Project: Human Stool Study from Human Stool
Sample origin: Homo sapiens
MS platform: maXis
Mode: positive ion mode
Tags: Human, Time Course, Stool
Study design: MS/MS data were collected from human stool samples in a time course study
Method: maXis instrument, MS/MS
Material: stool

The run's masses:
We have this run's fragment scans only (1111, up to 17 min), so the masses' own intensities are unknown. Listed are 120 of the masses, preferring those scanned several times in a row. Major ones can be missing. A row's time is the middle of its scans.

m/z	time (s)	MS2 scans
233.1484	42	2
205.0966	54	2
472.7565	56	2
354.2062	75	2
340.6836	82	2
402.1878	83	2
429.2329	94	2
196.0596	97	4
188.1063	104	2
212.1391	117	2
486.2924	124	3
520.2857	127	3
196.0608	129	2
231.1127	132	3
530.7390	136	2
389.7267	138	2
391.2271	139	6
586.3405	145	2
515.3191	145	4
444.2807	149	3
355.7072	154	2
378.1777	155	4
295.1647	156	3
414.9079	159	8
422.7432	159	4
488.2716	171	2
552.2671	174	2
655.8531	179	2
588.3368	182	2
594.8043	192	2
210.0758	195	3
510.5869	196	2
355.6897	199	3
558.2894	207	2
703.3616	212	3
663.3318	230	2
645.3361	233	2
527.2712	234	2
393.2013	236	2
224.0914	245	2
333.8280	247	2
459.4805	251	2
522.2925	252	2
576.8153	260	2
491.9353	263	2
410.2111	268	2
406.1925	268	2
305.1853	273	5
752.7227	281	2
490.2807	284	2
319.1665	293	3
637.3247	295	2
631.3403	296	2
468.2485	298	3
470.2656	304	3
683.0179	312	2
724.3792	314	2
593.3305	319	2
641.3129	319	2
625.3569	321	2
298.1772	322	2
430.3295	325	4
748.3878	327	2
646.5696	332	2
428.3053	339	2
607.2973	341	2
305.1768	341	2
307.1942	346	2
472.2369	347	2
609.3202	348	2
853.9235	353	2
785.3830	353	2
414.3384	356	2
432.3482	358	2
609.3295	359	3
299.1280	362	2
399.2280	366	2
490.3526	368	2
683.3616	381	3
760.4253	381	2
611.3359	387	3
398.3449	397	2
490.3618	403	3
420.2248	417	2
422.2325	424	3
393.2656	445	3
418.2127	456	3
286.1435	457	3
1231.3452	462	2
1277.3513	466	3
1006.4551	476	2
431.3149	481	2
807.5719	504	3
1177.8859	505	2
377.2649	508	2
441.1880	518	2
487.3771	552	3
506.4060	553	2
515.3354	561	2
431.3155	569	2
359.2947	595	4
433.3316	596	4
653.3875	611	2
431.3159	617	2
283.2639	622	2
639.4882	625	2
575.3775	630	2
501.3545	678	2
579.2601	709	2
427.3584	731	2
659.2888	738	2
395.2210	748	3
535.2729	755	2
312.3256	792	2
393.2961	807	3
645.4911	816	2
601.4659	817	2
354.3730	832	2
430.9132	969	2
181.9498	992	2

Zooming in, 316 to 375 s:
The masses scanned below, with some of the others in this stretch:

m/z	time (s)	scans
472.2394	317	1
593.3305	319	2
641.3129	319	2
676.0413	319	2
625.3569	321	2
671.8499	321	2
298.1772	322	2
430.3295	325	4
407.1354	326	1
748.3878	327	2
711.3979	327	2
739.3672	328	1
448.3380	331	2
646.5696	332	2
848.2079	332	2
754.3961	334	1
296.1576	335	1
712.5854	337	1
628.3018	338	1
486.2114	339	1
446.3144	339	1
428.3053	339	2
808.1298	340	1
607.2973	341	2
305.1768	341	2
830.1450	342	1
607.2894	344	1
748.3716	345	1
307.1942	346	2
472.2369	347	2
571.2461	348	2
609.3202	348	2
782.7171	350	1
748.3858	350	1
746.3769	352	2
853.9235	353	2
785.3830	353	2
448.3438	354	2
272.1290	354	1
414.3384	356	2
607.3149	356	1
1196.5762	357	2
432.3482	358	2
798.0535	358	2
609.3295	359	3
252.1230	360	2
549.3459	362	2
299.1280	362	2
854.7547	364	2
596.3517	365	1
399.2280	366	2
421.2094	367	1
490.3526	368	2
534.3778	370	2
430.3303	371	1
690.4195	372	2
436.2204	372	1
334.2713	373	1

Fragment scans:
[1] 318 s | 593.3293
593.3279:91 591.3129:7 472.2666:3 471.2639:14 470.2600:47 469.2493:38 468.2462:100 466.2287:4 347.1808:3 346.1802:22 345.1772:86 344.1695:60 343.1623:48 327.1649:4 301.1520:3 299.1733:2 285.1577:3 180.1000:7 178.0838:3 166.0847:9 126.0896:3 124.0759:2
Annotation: C33H45N4O6+; most likely C33H44N4O6 as [M+H]+. No structure assigned. Likely class: Tetrapyrroles and derivatives.
Possible structures for C33H44N4O6 [M+H]+ (probability):
CCC1=C(C)C(=O)NC1CC1=NC(=Cc2[nH]c(CC3NC(=O)C(CC)C3C)c(C)c2CCC(=O)O)C(CCC(=O)O)=C1C (in silico) (0.12)
CCC=C(C)C(Cc1[nH]c(C=C2N=C(CC3NC(=O)C(C)=C3CC)C(C)=C2CCC(=O)O)c(CCC(=O)O)c1C)NC=O (0.04)
none of these (0.84)
Annotated peaks:
593.3279 C33H45N4O6+ precursor
470.2600 C26H36N3O5+
166.0847 C9H12NO2+

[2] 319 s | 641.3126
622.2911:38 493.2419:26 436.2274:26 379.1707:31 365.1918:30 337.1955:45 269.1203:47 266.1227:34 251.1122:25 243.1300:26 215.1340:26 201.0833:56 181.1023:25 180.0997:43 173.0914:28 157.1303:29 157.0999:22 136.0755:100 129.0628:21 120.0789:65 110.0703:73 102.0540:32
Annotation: Low-mass fragments fit 102.0540 C4H8NO2+.

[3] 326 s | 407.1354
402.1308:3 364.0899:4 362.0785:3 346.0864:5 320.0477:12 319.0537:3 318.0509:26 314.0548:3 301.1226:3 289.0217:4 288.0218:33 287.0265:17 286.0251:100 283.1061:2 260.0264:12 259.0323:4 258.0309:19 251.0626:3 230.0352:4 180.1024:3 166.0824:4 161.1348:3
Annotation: [M+H]+ of C20H23ClN2O5, probably Amlodipine metabolite M9, CCOC(=O)c1c(COCCN)nc(C)c(C(=O)OC)c1-c1ccccc1Cl. Much of the strong signal is not assigned to this ion.

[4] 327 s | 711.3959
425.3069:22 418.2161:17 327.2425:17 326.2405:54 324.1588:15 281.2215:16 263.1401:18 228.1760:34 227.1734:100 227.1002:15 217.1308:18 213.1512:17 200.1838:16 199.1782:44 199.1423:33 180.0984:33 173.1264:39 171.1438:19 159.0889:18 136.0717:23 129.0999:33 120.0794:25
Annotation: Unassigned.

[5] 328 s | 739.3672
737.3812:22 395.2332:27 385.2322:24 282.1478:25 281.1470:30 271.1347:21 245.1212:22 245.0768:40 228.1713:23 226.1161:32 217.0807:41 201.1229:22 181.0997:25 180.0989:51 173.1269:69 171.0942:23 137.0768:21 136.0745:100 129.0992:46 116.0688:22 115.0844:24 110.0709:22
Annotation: Low-mass fragments fit 116.0688 C5H10NO2+, 115.0844 C5H11N2O+.

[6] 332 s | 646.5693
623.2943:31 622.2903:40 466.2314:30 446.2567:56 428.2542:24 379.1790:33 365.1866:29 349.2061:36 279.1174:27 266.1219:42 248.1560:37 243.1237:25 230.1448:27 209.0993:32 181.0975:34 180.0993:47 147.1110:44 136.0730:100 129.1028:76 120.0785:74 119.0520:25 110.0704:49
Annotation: Low-mass fragments fit 147.1110 C6H15N2O2+.

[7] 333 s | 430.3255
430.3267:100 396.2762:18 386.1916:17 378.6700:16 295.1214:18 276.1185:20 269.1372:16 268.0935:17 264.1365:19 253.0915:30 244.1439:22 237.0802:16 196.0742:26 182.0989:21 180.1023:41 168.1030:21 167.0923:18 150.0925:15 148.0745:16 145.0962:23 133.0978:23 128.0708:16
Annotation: Best ion formula, uncertain: C27H44NO3+. This scan alone may not settle the call. Much of the strong signal is not assigned to this ion.

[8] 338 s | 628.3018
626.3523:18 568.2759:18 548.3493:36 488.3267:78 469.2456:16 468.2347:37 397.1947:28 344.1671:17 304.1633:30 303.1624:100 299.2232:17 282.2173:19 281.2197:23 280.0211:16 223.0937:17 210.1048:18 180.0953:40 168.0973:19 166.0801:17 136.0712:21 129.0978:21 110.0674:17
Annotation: Precursor loses C2H4O2 to 568.2759, SO3 to 548.3493.

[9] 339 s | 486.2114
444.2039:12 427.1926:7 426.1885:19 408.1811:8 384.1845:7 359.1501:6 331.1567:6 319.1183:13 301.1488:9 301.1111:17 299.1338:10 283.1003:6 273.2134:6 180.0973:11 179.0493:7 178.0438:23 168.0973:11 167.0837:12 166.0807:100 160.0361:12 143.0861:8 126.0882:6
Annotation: Precursor loses C2H2O to 444.2039, C2H4O2 to 426.1885.

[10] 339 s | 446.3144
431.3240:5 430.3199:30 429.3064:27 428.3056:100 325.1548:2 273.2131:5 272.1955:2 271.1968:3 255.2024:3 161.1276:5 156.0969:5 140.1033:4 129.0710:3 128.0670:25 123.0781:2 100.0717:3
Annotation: Precursor loses H2O to 428.3056.

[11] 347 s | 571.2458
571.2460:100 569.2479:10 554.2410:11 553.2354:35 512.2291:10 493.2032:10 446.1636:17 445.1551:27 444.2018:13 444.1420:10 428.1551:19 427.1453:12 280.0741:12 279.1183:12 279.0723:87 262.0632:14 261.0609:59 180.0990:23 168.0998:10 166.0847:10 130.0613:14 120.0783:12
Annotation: Precursor loses H2O to 553.2354. Tentative formulas, best first: C26H39N2O12+, score 0.09.

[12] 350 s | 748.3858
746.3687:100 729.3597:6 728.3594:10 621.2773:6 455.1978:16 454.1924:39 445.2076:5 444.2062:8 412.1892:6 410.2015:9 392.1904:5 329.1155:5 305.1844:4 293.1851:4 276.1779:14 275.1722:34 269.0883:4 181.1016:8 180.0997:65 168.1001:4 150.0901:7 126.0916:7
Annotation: Tentative formulas, best first: C46H54NO8+, score 0.09; C39H58NO13+, score 0.09.

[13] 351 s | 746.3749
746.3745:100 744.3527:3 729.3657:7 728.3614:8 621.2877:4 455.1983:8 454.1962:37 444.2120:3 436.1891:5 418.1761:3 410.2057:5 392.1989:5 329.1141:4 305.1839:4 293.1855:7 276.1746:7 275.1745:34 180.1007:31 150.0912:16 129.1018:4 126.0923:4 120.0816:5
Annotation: Precursor loses H2O to 728.3614. Tentative formulas, best first: C39H56NO13+, score 0.54; C46H52NO8+, score 0.15. The first would be C39H55NO13 as [M+H]+. Under C39H56NO13+: peaks explained: 728.3614 C39H54NO12+, 621.2877 C32H45O12+, 392.1989 C28H26NO+, 329.1141 C22H17O3+, 276.1746 C20H22N+, 180.1007 C10H14NO2+, 150.0912 C9H12NO+, 126.0923 C7H12NO+.

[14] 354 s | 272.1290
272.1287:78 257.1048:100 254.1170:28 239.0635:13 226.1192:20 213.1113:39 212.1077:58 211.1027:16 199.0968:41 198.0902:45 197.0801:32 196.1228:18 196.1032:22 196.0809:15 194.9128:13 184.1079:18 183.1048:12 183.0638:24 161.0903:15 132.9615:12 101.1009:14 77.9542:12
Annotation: C16H18NO3+; most likely C16H17NO3 as [M+H]+. No structure assigned.

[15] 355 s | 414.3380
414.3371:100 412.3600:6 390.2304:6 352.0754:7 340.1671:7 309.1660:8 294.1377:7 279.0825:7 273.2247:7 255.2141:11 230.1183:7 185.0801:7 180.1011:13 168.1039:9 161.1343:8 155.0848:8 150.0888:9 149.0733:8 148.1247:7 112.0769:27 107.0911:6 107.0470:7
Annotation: Best ion formula, uncertain: C27H44NO2+. This scan alone may not settle the call.

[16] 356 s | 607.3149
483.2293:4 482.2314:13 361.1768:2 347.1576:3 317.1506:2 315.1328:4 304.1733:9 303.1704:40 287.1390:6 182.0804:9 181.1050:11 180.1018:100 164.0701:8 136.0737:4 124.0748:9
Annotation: C33H43N4O7+; most likely C33H42N4O7 as [M+H]+. No structure assigned. Likely class: Tetrapyrroles and derivatives.
Annotated peaks:
182.0804 C9H12NO3+
180.1018 C10H14NO2+
164.0701 C9H10NO2+
124.0748 C7H10NO+

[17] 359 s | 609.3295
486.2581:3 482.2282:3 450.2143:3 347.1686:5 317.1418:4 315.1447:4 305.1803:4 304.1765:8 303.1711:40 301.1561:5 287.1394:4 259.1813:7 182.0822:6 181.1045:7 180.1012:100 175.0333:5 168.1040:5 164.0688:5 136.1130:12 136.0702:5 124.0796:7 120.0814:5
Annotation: C33H45N4O7+; most likely C33H44N4O7 as [M+H]+. No structure assigned. Likely class: Tetrapyrroles and derivatives.
Annotated peaks:
347.1686 C17H23N4O4+
305.1803 C12H25N4O5+
259.1813 C16H23N2O+
182.0822 C9H12NO3+
180.1012 C10H14NO2+
175.0333 C5H7N2O5+
136.1130 C9H14N+
136.0702 C3H10N3O3+

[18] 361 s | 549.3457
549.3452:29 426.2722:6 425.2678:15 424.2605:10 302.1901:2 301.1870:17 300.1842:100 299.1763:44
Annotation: Best ion formula, uncertain: C32H45N4O4+. This scan alone may not settle the call.
Annotated peaks:
549.3452 C32H45N4O4+ precursor
425.2678 C27H37O4+

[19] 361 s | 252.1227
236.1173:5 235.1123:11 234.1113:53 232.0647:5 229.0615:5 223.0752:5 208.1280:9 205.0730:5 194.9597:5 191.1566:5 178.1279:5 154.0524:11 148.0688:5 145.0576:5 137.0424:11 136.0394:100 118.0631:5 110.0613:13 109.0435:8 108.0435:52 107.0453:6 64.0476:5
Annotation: Precursor loses H2O to 234.1113. Tentative formulas, best first: C13H18NO4+, score 0.94. The first would be C13H17NO4 as [M+H]+. Under C13H18NO4+: fragments: 234.1113 C13H16NO3+, 136.0394 C7H6NO2+, 118.0631 C8H8N+, 110.0613 C6H8NO+, 108.0435 C6H6NO+.

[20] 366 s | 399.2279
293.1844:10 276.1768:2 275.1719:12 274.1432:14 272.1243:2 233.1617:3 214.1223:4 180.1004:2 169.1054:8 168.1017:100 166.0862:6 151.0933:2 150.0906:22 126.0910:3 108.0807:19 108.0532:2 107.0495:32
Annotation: C23H31N2O4+; most likely C23H30N2O4 as [M+H]+. No structure assigned.
Annotated peaks:
293.1844 C16H25N2O3+
275.1719 C16H23N2O2+
274.1432 C16H20NO3+
214.1223 C14H16NO+
168.1017 C9H14NO2+
166.0862 C9H12NO2+
150.0906 C9H12NO+
108.0807 C7H10N+
107.0495 C7H7O+

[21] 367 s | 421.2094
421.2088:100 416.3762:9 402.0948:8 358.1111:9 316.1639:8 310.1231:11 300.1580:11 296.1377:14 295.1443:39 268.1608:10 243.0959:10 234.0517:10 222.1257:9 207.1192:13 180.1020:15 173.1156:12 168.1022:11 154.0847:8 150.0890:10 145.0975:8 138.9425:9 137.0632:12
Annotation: Comes out with scan 20, and the two masses fit one molecule, C23H30N2O4, as [M+H]+ there and [M+Na]+ here. That would make the ion C23H30N2NaO4+.
Annotated peaks:
421.2088 C23H30N2NaO4+ precursor
316.1639 C20H23NNaO+
243.0959 C13H16NaO3+
234.0517 C13H9NNaO2+
180.1020 C10H14NO2+
173.1156 C9H17O3+
168.1022 C9H14NO2+

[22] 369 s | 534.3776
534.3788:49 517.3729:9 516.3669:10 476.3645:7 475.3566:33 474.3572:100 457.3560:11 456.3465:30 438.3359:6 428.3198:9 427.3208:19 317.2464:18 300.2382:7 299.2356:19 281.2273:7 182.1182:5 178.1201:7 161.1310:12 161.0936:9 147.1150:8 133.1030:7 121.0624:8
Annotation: C31H52NO6+; most likely C31H51NO6 as [M+H]+. No structure assigned.
Annotated peaks:
534.3788 C31H52NO6+ precursor
516.3669 C31H50NO5+ loss of H2O
474.3572 C29H48NO4+ loss of C2H4O2
457.3560 C26H49O6+ loss of C5H3N
456.3465 C29H46NO3+ loss of C2H6O3
438.3359 C29H44NO2+
427.3208 C28H43O3+
317.2464 C21H33O2+
299.2356 C21H31O+
281.2273 C21H29+
182.1182 C10H16NO2+
161.1310 C12H17+
161.0936 C11H13O+
147.1150 C11H15+

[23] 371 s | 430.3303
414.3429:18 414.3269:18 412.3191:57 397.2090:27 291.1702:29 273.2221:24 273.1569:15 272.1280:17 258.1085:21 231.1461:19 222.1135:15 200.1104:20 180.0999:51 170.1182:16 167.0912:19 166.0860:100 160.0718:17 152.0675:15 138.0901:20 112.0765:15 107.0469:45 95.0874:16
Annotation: Best ion formula, uncertain: C27H44NO3+. Much of the strong signal is not assigned to this ion.

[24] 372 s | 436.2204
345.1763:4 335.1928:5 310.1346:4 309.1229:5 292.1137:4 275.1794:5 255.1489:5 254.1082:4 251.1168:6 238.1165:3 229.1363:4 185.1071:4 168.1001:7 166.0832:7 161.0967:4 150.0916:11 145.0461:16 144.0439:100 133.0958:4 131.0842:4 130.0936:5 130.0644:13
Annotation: Tentative formulas, best first: C25H30N3O4+, score 0.11.

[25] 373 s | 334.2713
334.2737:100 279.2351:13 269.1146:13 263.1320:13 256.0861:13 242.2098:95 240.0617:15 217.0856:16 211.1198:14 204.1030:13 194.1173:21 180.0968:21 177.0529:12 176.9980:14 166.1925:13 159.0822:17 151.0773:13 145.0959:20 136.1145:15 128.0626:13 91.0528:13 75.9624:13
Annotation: Best ion formula, uncertain: C21H36NO2+. This scan alone may not settle the call. Much of the strong signal is not assigned to this ion.

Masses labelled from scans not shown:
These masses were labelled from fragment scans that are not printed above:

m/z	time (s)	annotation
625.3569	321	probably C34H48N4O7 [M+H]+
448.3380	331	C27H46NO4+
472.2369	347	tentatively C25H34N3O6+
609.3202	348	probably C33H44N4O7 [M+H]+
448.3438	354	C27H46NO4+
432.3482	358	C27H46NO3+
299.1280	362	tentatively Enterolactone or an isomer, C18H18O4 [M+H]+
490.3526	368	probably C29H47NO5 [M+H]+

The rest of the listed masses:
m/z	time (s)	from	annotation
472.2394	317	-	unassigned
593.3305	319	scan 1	probably C33H44N4O6 [M+H]+
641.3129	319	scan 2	unassigned
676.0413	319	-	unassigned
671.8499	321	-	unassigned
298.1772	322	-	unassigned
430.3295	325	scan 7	tentatively C27H44NO3+ (the spectrum may be mixed)
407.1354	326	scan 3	likely Amlodipine metabolite M9, C20H23ClN2O5 [M+H]+ (the spectrum may be mixed)
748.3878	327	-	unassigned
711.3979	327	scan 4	unassigned
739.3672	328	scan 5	unassigned
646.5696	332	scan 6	unassigned
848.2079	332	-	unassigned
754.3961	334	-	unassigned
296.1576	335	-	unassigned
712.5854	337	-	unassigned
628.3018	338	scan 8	unassigned
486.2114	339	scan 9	unassigned
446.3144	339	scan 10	unassigned
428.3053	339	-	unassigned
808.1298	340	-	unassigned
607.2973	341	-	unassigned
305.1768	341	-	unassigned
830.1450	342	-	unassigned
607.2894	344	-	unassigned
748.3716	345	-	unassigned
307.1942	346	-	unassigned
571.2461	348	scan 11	unassigned
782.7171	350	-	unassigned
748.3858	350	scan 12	unassigned
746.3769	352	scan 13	unassigned
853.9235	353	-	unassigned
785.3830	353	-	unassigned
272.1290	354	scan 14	probably C16H17NO3 [M+H]+
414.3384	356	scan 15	tentatively C27H44NO2+
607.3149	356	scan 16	probably C33H42N4O7 [M+H]+
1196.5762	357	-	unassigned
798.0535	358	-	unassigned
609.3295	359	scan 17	probably C33H44N4O7 [M+H]+
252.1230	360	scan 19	unassigned
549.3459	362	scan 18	tentatively C32H45N4O4+
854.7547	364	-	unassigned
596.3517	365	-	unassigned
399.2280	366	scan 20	probably C23H30N2O4 [M+H]+
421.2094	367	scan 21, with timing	probably [M+Na]+ of the molecule that gives 399.2280 (C23H30N2O4)
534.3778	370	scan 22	probably C31H51NO6 [M+H]+
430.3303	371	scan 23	tentatively C27H44NO3+ (the spectrum may be mixed)
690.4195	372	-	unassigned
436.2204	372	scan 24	unassigned
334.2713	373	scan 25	tentatively C21H36NO2+ (the spectrum may be mixed)

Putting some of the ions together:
- At 366 s, 2 masses probably come from one molecule, C23H30N2O4: 399.2280 [M+H]+ and 421.2094 [M+Na]+.